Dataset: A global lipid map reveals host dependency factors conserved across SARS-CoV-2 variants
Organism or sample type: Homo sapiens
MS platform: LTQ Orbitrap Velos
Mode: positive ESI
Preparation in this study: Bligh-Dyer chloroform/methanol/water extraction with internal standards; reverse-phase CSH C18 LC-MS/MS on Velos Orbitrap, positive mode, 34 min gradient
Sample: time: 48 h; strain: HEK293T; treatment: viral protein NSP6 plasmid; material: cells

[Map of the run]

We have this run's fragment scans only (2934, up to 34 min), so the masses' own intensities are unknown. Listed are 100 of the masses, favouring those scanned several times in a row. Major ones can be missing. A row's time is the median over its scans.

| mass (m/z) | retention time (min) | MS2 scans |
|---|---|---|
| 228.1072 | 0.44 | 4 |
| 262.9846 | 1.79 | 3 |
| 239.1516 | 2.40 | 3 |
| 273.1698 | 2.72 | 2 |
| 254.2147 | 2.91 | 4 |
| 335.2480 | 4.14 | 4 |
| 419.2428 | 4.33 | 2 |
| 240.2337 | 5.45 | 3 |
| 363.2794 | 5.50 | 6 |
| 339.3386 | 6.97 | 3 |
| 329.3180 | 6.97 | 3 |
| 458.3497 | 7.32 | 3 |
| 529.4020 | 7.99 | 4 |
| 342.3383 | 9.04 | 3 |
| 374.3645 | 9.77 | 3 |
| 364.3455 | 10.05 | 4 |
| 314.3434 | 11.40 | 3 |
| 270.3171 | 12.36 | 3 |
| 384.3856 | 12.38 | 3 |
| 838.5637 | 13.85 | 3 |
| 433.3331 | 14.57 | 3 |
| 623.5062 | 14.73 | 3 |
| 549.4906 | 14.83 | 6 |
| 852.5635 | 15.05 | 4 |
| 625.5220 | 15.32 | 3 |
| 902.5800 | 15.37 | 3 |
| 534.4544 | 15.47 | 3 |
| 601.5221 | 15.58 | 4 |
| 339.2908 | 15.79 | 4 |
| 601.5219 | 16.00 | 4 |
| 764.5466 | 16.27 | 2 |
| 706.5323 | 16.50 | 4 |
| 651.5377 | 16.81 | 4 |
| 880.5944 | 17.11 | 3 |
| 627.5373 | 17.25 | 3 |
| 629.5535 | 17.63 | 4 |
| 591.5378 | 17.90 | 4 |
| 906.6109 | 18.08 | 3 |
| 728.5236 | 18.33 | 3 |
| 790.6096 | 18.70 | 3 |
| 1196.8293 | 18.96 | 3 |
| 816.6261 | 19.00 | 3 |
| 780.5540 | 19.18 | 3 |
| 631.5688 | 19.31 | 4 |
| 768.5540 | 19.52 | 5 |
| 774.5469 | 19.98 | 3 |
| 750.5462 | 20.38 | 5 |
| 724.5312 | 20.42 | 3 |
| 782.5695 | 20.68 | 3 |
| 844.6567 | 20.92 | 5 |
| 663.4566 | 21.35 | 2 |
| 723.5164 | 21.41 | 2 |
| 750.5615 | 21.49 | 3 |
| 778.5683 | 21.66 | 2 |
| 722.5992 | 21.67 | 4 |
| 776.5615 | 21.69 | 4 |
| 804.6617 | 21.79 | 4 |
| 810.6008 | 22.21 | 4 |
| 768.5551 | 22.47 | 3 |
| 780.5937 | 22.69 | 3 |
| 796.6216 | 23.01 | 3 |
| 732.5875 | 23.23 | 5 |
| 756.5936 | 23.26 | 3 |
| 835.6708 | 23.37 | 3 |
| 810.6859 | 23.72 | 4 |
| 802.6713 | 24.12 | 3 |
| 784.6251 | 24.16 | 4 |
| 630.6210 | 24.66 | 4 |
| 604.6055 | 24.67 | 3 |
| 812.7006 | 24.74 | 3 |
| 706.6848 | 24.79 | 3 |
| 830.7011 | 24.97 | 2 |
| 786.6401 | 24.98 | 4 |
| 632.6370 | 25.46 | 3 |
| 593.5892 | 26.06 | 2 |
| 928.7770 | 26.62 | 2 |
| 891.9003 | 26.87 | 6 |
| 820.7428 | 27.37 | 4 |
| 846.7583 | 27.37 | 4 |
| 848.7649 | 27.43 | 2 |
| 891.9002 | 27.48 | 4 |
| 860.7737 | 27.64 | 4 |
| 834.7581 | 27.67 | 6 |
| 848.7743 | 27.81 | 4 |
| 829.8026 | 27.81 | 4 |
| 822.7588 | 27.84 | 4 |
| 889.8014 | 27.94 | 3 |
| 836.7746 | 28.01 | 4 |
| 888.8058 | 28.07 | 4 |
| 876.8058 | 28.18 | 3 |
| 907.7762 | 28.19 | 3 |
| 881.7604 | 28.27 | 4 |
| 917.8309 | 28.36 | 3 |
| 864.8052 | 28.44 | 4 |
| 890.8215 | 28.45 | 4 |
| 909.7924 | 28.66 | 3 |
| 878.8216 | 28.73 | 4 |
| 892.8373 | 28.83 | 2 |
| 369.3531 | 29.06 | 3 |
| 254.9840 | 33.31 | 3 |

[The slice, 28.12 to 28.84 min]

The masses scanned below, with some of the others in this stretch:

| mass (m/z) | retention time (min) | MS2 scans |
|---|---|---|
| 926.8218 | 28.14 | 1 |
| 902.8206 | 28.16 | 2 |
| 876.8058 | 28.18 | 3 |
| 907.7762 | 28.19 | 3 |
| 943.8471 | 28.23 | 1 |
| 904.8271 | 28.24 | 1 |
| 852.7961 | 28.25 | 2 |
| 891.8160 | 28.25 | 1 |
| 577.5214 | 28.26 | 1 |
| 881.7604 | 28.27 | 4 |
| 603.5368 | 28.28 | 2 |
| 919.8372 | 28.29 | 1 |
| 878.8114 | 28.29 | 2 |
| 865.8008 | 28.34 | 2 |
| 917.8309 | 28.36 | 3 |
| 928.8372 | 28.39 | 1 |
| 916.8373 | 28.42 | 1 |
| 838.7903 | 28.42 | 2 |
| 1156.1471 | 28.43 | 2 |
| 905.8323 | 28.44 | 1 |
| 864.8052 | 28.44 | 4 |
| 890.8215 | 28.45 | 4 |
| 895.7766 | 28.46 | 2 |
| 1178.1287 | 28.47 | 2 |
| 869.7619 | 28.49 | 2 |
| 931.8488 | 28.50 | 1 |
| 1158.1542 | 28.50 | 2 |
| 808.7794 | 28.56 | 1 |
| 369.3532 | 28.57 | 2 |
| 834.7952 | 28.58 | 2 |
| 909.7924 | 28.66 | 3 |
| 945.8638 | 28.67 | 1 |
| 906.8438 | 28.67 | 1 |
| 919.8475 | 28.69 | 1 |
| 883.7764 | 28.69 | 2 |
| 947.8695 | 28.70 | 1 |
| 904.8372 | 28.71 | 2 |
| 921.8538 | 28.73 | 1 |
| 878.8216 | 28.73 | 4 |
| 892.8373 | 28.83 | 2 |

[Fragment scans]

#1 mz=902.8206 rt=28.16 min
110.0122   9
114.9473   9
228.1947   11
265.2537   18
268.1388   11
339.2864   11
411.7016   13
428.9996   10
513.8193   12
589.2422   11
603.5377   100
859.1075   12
[M+NH4]+ of TG 54:3, C57H104O6 (rule-based lipid annotation).
Peak assignments: 265.2537 = C18H33O+ | 603.5377 = C39H71O4+

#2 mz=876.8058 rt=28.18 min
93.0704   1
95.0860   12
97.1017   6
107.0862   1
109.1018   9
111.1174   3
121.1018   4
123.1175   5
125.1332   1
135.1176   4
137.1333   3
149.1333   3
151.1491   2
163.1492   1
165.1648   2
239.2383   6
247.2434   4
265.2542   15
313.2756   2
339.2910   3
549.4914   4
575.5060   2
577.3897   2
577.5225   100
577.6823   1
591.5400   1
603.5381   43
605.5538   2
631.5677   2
Lipid: TG 52:2 (C55H102O6, [M+NH4]+).
Peak assignments: 95.0860 = C7H11+ | 97.1017 = C7H13+ | 109.1018 = C8H13+ | 121.1018 = C9H13+ | 123.1175 = C9H15+ | 135.1176 = C10H15+ | 239.2383 = C16H31O+ | 265.2542 = C18H33O+ | 577.5225 = C37H69O4+ | 603.5381 = C39H71O4+

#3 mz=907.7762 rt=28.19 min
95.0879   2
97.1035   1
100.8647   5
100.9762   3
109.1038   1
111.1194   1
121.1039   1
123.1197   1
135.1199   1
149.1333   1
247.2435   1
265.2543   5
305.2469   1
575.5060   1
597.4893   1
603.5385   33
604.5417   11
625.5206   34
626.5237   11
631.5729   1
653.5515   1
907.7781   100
Elutes with scan 1, and together they fit one molecule, C57H104O6, as [M+NH4]+ there and [M+Na]+ here. [M+Na]+ of C57H104O6. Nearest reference: TG 54:3; the fit is partial. Compound class: triacylglycerol.
Peak assignments: 149.1333 = C11H17+ | 247.2435 = C18H31+ | 265.2543 = C18H33O+ | 305.2469 = C18H34NaO2+ | 603.5385 = C39H71O4+ | 907.7781 = precursor

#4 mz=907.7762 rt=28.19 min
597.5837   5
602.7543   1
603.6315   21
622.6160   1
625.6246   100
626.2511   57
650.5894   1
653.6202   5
Elutes with scan 1, and together they fit one molecule, C57H104O6, as [M+NH4]+ there and [M+Na]+ here. The ion is then C57H104NaO6+.

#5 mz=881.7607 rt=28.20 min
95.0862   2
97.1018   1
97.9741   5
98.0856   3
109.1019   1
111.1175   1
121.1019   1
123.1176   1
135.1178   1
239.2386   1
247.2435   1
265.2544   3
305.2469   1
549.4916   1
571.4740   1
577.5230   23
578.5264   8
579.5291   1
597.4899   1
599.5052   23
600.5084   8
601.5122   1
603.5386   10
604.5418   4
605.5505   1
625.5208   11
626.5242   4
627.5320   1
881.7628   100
Likely formula C55H102O6 ([M+Na]+, ion C55H102NaO6+). (p = 0.94). Likely class: Glycerolipids.
Peak assignments: 95.0862 = C7H11+ | 97.1018 = C7H13+ | 109.1019 = C8H13+ | 239.2386 = C16H31O+ | 265.2544 = C18H33O+ | 577.5230 = C37H69O4+ | 603.5386 = C39H71O4+ | 605.5505 = C37H74NaO4+ | 625.5208 = C39H70NaO4+ | 881.7628 = precursor

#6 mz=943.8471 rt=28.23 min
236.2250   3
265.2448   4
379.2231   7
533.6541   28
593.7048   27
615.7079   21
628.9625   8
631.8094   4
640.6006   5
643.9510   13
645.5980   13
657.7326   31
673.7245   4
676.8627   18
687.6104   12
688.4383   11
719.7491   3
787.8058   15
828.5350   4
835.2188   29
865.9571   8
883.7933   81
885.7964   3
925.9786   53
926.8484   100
Best ion formula, uncertain: C59H111N2O6+. This ion alone may not settle the call. (p = 0.83).
Peak assignments: 645.5980 = C41H77N2O3+ | 657.7326 = C47H93+ | 673.7245 = C47H93O+ | 787.8058 = C52H103N2O2+ | 883.7933 = C56H103N2O5+ loss of C3H8O | 926.8484 = C59H110N2O5+•

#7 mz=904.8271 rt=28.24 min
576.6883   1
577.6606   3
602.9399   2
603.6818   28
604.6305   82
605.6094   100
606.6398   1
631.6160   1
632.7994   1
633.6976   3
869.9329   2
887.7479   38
Best ion formula, uncertain: C57H108NO6+. The selected precursor is its M+2 isotope peak.

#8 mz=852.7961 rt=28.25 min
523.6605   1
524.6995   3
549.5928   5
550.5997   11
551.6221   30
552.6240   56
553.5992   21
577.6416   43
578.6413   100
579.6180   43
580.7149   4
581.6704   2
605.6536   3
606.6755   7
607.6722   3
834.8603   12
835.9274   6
Best ion formula, uncertain: C53H104NO6+. The selected precursor is its M+2 isotope peak.

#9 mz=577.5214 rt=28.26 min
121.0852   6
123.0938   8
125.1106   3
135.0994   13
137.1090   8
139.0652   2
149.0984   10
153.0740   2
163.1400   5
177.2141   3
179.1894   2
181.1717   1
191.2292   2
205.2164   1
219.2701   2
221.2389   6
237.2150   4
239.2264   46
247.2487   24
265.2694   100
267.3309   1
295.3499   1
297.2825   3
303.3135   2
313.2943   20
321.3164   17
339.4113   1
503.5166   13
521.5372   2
Best ion formula, uncertain: C37H69O4+. Much of the strong signal is not assigned to this ion.

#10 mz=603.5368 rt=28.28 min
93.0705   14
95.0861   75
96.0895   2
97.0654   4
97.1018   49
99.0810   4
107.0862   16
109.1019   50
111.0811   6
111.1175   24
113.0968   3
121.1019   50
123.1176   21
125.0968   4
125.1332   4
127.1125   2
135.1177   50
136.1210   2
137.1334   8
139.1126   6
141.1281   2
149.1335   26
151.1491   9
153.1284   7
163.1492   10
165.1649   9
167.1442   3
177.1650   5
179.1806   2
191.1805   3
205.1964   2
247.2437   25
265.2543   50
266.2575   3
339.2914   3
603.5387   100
Ion formula C39H71O4+; adduct and structure open. (p = 1.00). Likely class: Glycerolipids.
Peak assignments: 93.0705 = C7H9+ | 95.0861 = C7H11+ | 97.0654 = C6H9O+ | 97.1018 = C7H13+ | 99.0810 = C6H11O+ | 107.0862 = C8H11+ | 109.1019 = C8H13+ | 111.0811 = C7H11O+ | 111.1175 = C8H15+ | 113.0968 = C7H13O+ | 121.1019 = C9H13+ | 123.1176 = C9H15+ | 125.0968 = C8H13O+ | 125.1332 = C9H17+ | 135.1177 = C10H15+ | 137.1334 = C10H17+ | 139.1126 = C9H15O+ | 149.1335 = C11H17+ | 151.1491 = C11H19+ | 153.1284 = C10H17O+ | 163.1492 = C12H19+ | 165.1649 = C12H21+ | 177.1650 = C13H21+ | 191.1805 = C14H23+ | 247.2437 = C18H31+ | 265.2543 = C18H33O+ | 339.2914 = C21H39O3+ | 603.5387 = precursor

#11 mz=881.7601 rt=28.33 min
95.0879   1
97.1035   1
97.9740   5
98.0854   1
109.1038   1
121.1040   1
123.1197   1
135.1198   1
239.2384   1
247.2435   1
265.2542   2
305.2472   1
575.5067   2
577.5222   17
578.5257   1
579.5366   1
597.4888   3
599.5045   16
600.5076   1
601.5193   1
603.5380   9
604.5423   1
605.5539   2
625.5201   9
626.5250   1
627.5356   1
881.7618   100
Likely formula C55H102O6 ([M+Na]+, ion C55H102NaO6+). (p = 0.94). Likely class: Glycerolipids.
Peak assignments: 239.2384 = C16H31O+ | 265.2542 = C18H33O+ | 575.5067 = C37H67O4+ | 577.5222 = C37H69O4+ | 597.4888 = C37H66NaO4+ | 603.5380 = C39H71O4+ | 605.5539 = C39H73O4+ | 625.5201 = C39H70NaO4+ | 881.7618 = precursor

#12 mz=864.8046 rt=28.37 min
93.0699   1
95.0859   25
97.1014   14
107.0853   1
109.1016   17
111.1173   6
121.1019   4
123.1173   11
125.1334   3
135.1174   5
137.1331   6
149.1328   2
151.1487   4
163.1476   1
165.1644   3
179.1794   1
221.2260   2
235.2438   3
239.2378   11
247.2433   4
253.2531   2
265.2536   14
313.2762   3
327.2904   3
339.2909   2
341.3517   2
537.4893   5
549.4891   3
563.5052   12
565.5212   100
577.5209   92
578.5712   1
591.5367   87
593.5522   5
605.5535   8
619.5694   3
Lipid: TG 51:1 (C54H102O6, [M+NH4]+).
Peak assignments: 95.0859 = C7H11+ | 97.1014 = C7H13+ | 109.1016 = C8H13+ | 111.1173 = C8H15+ | 121.1019 = C9H13+ | 123.1173 = C9H15+ | 135.1174 = C10H15+ | 137.1331 = C10H17+ | 239.2378 = C16H31O+ | 247.2433 = C18H31+ | 265.2536 = C18H33O+ | 537.4893 = C34H65O4+ | 563.5052 = C36H67O4+ | 565.5212 = C36H69O4+ | 577.5209 = C37H69O4+ | 591.5367 = C38H71O4+ | 593.5522 = C38H73O4+ | 605.5535 = C39H73O4+

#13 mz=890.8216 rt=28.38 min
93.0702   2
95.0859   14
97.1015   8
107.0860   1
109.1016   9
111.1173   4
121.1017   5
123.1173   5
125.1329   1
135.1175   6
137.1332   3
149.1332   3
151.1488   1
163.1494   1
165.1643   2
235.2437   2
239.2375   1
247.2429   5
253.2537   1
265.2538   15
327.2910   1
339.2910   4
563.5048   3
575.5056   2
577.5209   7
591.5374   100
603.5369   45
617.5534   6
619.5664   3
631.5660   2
[M+NH4]+ of TG 53:2, C56H104O6 (rule-based lipid annotation).
Peak assignments: 95.0859 = C7H11+ | 97.1015 = C7H13+ | 109.1016 = C8H13+ | 111.1173 = C8H15+ | 121.1017 = C9H13+ | 123.1173 = C9H15+ | 135.1175 = C10H15+ | 247.2429 = C18H31+ | 265.2538 = C18H33O+ | 577.5209 = C37H69O4+ | 591.5374 = C38H71O4+ | 603.5369 = C39H71O4+ | 617.5534 = C40H73O4+

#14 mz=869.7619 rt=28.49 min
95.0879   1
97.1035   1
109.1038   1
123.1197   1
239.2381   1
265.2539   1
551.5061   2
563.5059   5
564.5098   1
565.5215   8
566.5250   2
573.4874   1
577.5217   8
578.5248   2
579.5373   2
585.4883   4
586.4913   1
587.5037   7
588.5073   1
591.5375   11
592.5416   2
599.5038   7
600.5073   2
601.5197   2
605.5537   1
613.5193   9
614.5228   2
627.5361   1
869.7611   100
Comes out with scan 12, and together they fit one molecule, C54H102O6, as [M+NH4]+ there and [M+Na]+ here. So this ion is probably C54H102NaO6+.
Peak assignments: 239.2381 = C16H31O+ | 265.2539 = C18H33O+ | 551.5061 = C35H67O4+ | 573.4874 = C35H66NaO4+ | 585.4883 = C36H66NaO4+ | 587.5037 = C36H68NaO4+ | 599.5038 = C37H68NaO4+ | 601.5197 = C37H70NaO4+ | 605.5537 = C39H73O4+ | 613.5193 = C38H70NaO4+ | 627.5361 = C39H72NaO4+ | 869.7611 = precursor

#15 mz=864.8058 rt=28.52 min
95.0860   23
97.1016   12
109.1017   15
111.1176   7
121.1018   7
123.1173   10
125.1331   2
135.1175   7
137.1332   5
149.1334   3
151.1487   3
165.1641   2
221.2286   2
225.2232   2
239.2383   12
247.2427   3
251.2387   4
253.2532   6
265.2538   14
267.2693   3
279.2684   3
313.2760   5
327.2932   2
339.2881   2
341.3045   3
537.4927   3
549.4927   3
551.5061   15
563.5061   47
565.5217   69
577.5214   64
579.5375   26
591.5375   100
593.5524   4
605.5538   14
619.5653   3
[M+NH4]+ of TG 51:1, C54H102O6 (rule-based lipid annotation).
Peak assignments: 95.0860 = C7H11+ | 97.1016 = C7H13+ | 109.1017 = C8H13+ | 111.1176 = C8H15+ | 121.1018 = C9H13+ | 123.1173 = C9H15+ | 135.1175 = C10H15+ | 137.1332 = C10H17+ | 239.2383 = C16H31O+ | 253.2532 = C17H33O+ | 265.2538 = C18H33O+ | 313.2760 = C19H37O3+ | 551.5061 = C35H67O4+ | 563.5061 = C36H67O4+ | 565.5217 = C36H69O4+ | 577.5214 = C37H69O4+ | 579.5375 = C37H71O4+ | 591.5375 = C38H71O4+ | 593.5524 = C38H73O4+ | 605.5538 = C39H73O4+

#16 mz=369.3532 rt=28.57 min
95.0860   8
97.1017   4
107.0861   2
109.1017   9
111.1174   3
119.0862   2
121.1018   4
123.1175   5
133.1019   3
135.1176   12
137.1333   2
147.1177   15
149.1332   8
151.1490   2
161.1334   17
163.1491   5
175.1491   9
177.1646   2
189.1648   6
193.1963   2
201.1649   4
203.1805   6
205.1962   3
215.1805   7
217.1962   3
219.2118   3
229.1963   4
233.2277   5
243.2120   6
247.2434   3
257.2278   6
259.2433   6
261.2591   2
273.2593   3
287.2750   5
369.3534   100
Ion formula C27H45+; adduct and structure open. (p = 1.00). Likely class: Steroids and steroid derivatives.
Peak assignments: 95.0860 = C7H11+ | 97.1017 = C7H13+ | 107.0861 = C8H11+ | 109.1017 = C8H13+ | 111.1174 = C8H15+ | 119.0862 = C9H11+ | 121.1018 = C9H13+ | 123.1175 = C9H15+ | 133.1019 = C10H13+ | 135.1176 = C10H15+ | 137.1333 = C10H17+ | 147.1177 = C11H15+ | 149.1332 = C11H17+ | 151.1490 = C11H19+ | 161.1334 = C12H17+ | 163.1491 = C12H19+ | 175.1491 = C13H19+ | 177.1646 = C13H21+ | 189.1648 = C14H21+ | 193.1963 = C14H25+ | 201.1649 = C15H21+ | 203.1805 = C15H23+ | 205.1962 = C15H25+ | 215.1805 = C16H23+ | 217.1962 = C16H25+ | 219.2118 = C16H27+ | 229.1963 = C17H25+ | 233.2277 = C17H29+ | 243.2120 = C18H27+ | 247.2434 = C18H31+ | 257.2278 = C19H29+ | 259.2433 = C19H31+ | 261.2591 = C19H33+ | 273.2593 = C20H33+ loss of C7H12 | 287.2750 = C21H35+ loss of C6H10 | 369.3534 = precursor

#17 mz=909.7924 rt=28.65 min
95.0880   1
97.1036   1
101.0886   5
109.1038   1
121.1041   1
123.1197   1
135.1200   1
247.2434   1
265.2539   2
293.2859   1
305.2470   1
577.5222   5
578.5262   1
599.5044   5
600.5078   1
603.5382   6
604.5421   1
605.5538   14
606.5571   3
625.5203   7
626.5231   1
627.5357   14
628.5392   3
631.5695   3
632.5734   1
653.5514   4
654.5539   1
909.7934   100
Likely formula C57H106O6 ([M+Na]+, ion C57H106NaO6+). (p = 0.95). Likely class: Glycerolipids.
Peak assignments: 247.2434 = C18H31+ | 265.2539 = C18H33O+ | 293.2859 = C20H37O+ | 577.5222 = C37H69O4+ | 603.5382 = C39H71O4+ | 605.5538 = C39H73O4+ | 625.5203 = C39H70NaO4+ | 631.5695 = C41H75O4+ | 653.5514 = C41H74NaO4+ | 909.7934 = precursor

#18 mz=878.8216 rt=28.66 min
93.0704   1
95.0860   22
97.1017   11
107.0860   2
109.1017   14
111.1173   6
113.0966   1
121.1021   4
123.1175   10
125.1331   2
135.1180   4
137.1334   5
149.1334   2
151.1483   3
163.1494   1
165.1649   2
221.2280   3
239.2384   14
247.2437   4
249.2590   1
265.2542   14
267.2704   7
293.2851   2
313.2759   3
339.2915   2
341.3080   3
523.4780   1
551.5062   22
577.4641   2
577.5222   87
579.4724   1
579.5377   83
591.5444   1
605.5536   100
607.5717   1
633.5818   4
[M+NH4]+ of TG 52:1, C55H104O6 (rule-based lipid annotation).
Peak assignments: 95.0860 = C7H11+ | 97.1017 = C7H13+ | 109.1017 = C8H13+ | 111.1173 = C8H15+ | 121.1021 = C9H13+ | 123.1175 = C9H15+ | 135.1180 = C10H15+ | 137.1334 = C10H17+ | 239.2384 = C16H31O+ | 247.2437 = C18H31+ | 265.2542 = C18H33O+ | 267.2704 = C18H35O+ | 551.5062 = C35H67O4+ | 577.5222 = C37H69O4+ | 579.5377 = C37H71O4+ | 605.5536 = C39H73O4+

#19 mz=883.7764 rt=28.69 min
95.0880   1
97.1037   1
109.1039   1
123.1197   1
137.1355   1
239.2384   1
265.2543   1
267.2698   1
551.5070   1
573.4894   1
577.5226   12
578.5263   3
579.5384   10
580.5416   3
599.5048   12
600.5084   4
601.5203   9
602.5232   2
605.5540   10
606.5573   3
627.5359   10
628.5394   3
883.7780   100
Elutes with scan 18, and the two masses fit one molecule, C55H104O6, as [M+NH4]+ there and [M+Na]+ here. The ion is then C55H104NaO6+.
Peak assignments: 239.2384 = C16H31O+ | 265.2543 = C18H33O+ | 267.2698 = C18H35O+ | 551.5070 = C35H67O4+ | 577.5226 = C37H69O4+ | 579.5384 = C37H71O4+ | 599.5048 = C37H68NaO4+ | 605.5540 = C39H73O4+ | 627.5359 = C39H72NaO4+ | 883.7780 = precursor

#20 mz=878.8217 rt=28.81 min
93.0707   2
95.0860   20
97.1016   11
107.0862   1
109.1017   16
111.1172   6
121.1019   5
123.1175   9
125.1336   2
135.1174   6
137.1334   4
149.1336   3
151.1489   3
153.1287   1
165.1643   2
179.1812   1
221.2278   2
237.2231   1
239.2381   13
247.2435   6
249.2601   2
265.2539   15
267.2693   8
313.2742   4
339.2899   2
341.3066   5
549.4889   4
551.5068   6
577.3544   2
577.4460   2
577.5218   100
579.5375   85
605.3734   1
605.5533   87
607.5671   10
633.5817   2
Level 3: TG 52:1 | C55H104O6 | [M+NH4]+.
Peak assignments: 95.0860 = C7H11+ | 97.1016 = C7H13+ | 109.1017 = C8H13+ | 111.1172 = C8H15+ | 121.1019 = C9H13+ | 123.1175 = C9H15+ | 135.1174 = C10H15+ | 137.1334 = C10H17+ | 239.2381 = C16H31O+ | 247.2435 = C18H31+ | 265.2539 = C18H33O+ | 267.2693 = C18H35O+ | 313.2742 = C19H37O3+ | 341.3066 = C21H41O3+ | 551.5068 = C35H67O4+ | 577.5218 = C37H69O4+ | 579.5375 = C37H71O4+ | 605.5533 = C39H73O4+ | 607.5671 = C39H75O4+

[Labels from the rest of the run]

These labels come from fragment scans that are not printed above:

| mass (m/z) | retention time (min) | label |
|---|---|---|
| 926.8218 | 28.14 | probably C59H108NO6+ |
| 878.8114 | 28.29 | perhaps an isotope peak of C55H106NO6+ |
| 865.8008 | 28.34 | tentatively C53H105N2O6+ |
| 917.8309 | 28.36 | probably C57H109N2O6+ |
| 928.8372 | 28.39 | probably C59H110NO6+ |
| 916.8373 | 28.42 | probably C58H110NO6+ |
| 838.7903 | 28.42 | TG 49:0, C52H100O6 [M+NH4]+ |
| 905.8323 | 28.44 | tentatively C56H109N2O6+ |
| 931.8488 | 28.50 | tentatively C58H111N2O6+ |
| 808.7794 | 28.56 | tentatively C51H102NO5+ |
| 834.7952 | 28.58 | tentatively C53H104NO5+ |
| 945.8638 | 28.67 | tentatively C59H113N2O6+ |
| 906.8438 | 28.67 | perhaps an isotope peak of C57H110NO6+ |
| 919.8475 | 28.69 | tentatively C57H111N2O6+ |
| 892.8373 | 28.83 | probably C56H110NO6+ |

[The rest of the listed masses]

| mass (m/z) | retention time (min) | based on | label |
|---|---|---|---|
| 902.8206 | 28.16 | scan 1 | TG 54:3, C57H104O6 [M+NH4]+ |
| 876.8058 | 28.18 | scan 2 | TG 52:2, C55H102O6 [M+NH4]+ |
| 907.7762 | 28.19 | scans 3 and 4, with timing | probably [M+Na]+ of the molecule that gives 902.8206 (TG 54:3) |
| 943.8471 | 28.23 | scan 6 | tentatively C59H111N2O6+ |
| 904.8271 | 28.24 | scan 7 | perhaps an isotope peak of C57H108NO6+ |
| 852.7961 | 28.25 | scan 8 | perhaps an isotope peak of C53H104NO6+ |
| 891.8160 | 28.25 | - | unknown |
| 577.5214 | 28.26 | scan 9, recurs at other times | tentatively C37H69O4+ (the spectrum may be mixed) (perhaps background, or a peak's tail) |
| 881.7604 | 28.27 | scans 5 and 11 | probably C55H102O6 [M+Na]+ |
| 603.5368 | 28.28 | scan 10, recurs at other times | C39H71O4+ (perhaps background, or a peak's tail) |
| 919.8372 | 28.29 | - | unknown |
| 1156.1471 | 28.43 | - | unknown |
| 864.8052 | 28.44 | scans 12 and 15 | TG 51:1, C54H102O6 [M+NH4]+ |
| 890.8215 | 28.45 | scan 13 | TG 53:2, C56H104O6 [M+NH4]+ |
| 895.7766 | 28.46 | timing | probably [M+Na]+ of the molecule that gives 890.8215 (TG 53:2) |
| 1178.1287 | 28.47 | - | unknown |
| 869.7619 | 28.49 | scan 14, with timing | probably [M+Na]+ of the molecule that gives 864.8052 (TG 51:1) |
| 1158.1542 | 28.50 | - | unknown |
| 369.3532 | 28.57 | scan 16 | C27H45+ |
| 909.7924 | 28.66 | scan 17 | probably C57H106O6 [M+Na]+ |
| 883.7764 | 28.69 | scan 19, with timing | probably [M+Na]+ of the molecule that gives 878.8216 (TG 52:1) |
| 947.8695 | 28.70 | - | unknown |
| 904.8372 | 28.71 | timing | probably [M+NH4]+ of the molecule that gives 909.7924 (C57H106O6) |
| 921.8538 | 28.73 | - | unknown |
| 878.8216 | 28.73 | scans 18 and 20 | TG 52:1, C55H104O6 [M+NH4]+ |

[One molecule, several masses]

- At 28.16 min, 2 masses probably come from one molecule, TG 54:3 (C57H104O6): 902.8206 [M+NH4]+ and 907.7762 [M+Na]+.
- At 28.44 min, 2 masses probably come from one molecule, TG 51:1 (C54H102O6): 864.8052 [M+NH4]+ and 869.7619 [M+Na]+.
- At 28.45 min, 2 masses probably come from one molecule, TG 53:2 (C56H104O6): 890.8215 [M+NH4]+ and 895.7766 [M+Na]+.
- At 28.66 min, 2 masses probably come from one molecule, C57H106O6: 909.7924 [M+Na]+ and 904.8372 [M+NH4]+.
- At 28.73 min, 2 masses probably come from one molecule, TG 52:1 (C55H104O6): 878.8216 [M+NH4]+ and 883.7764 [M+Na]+.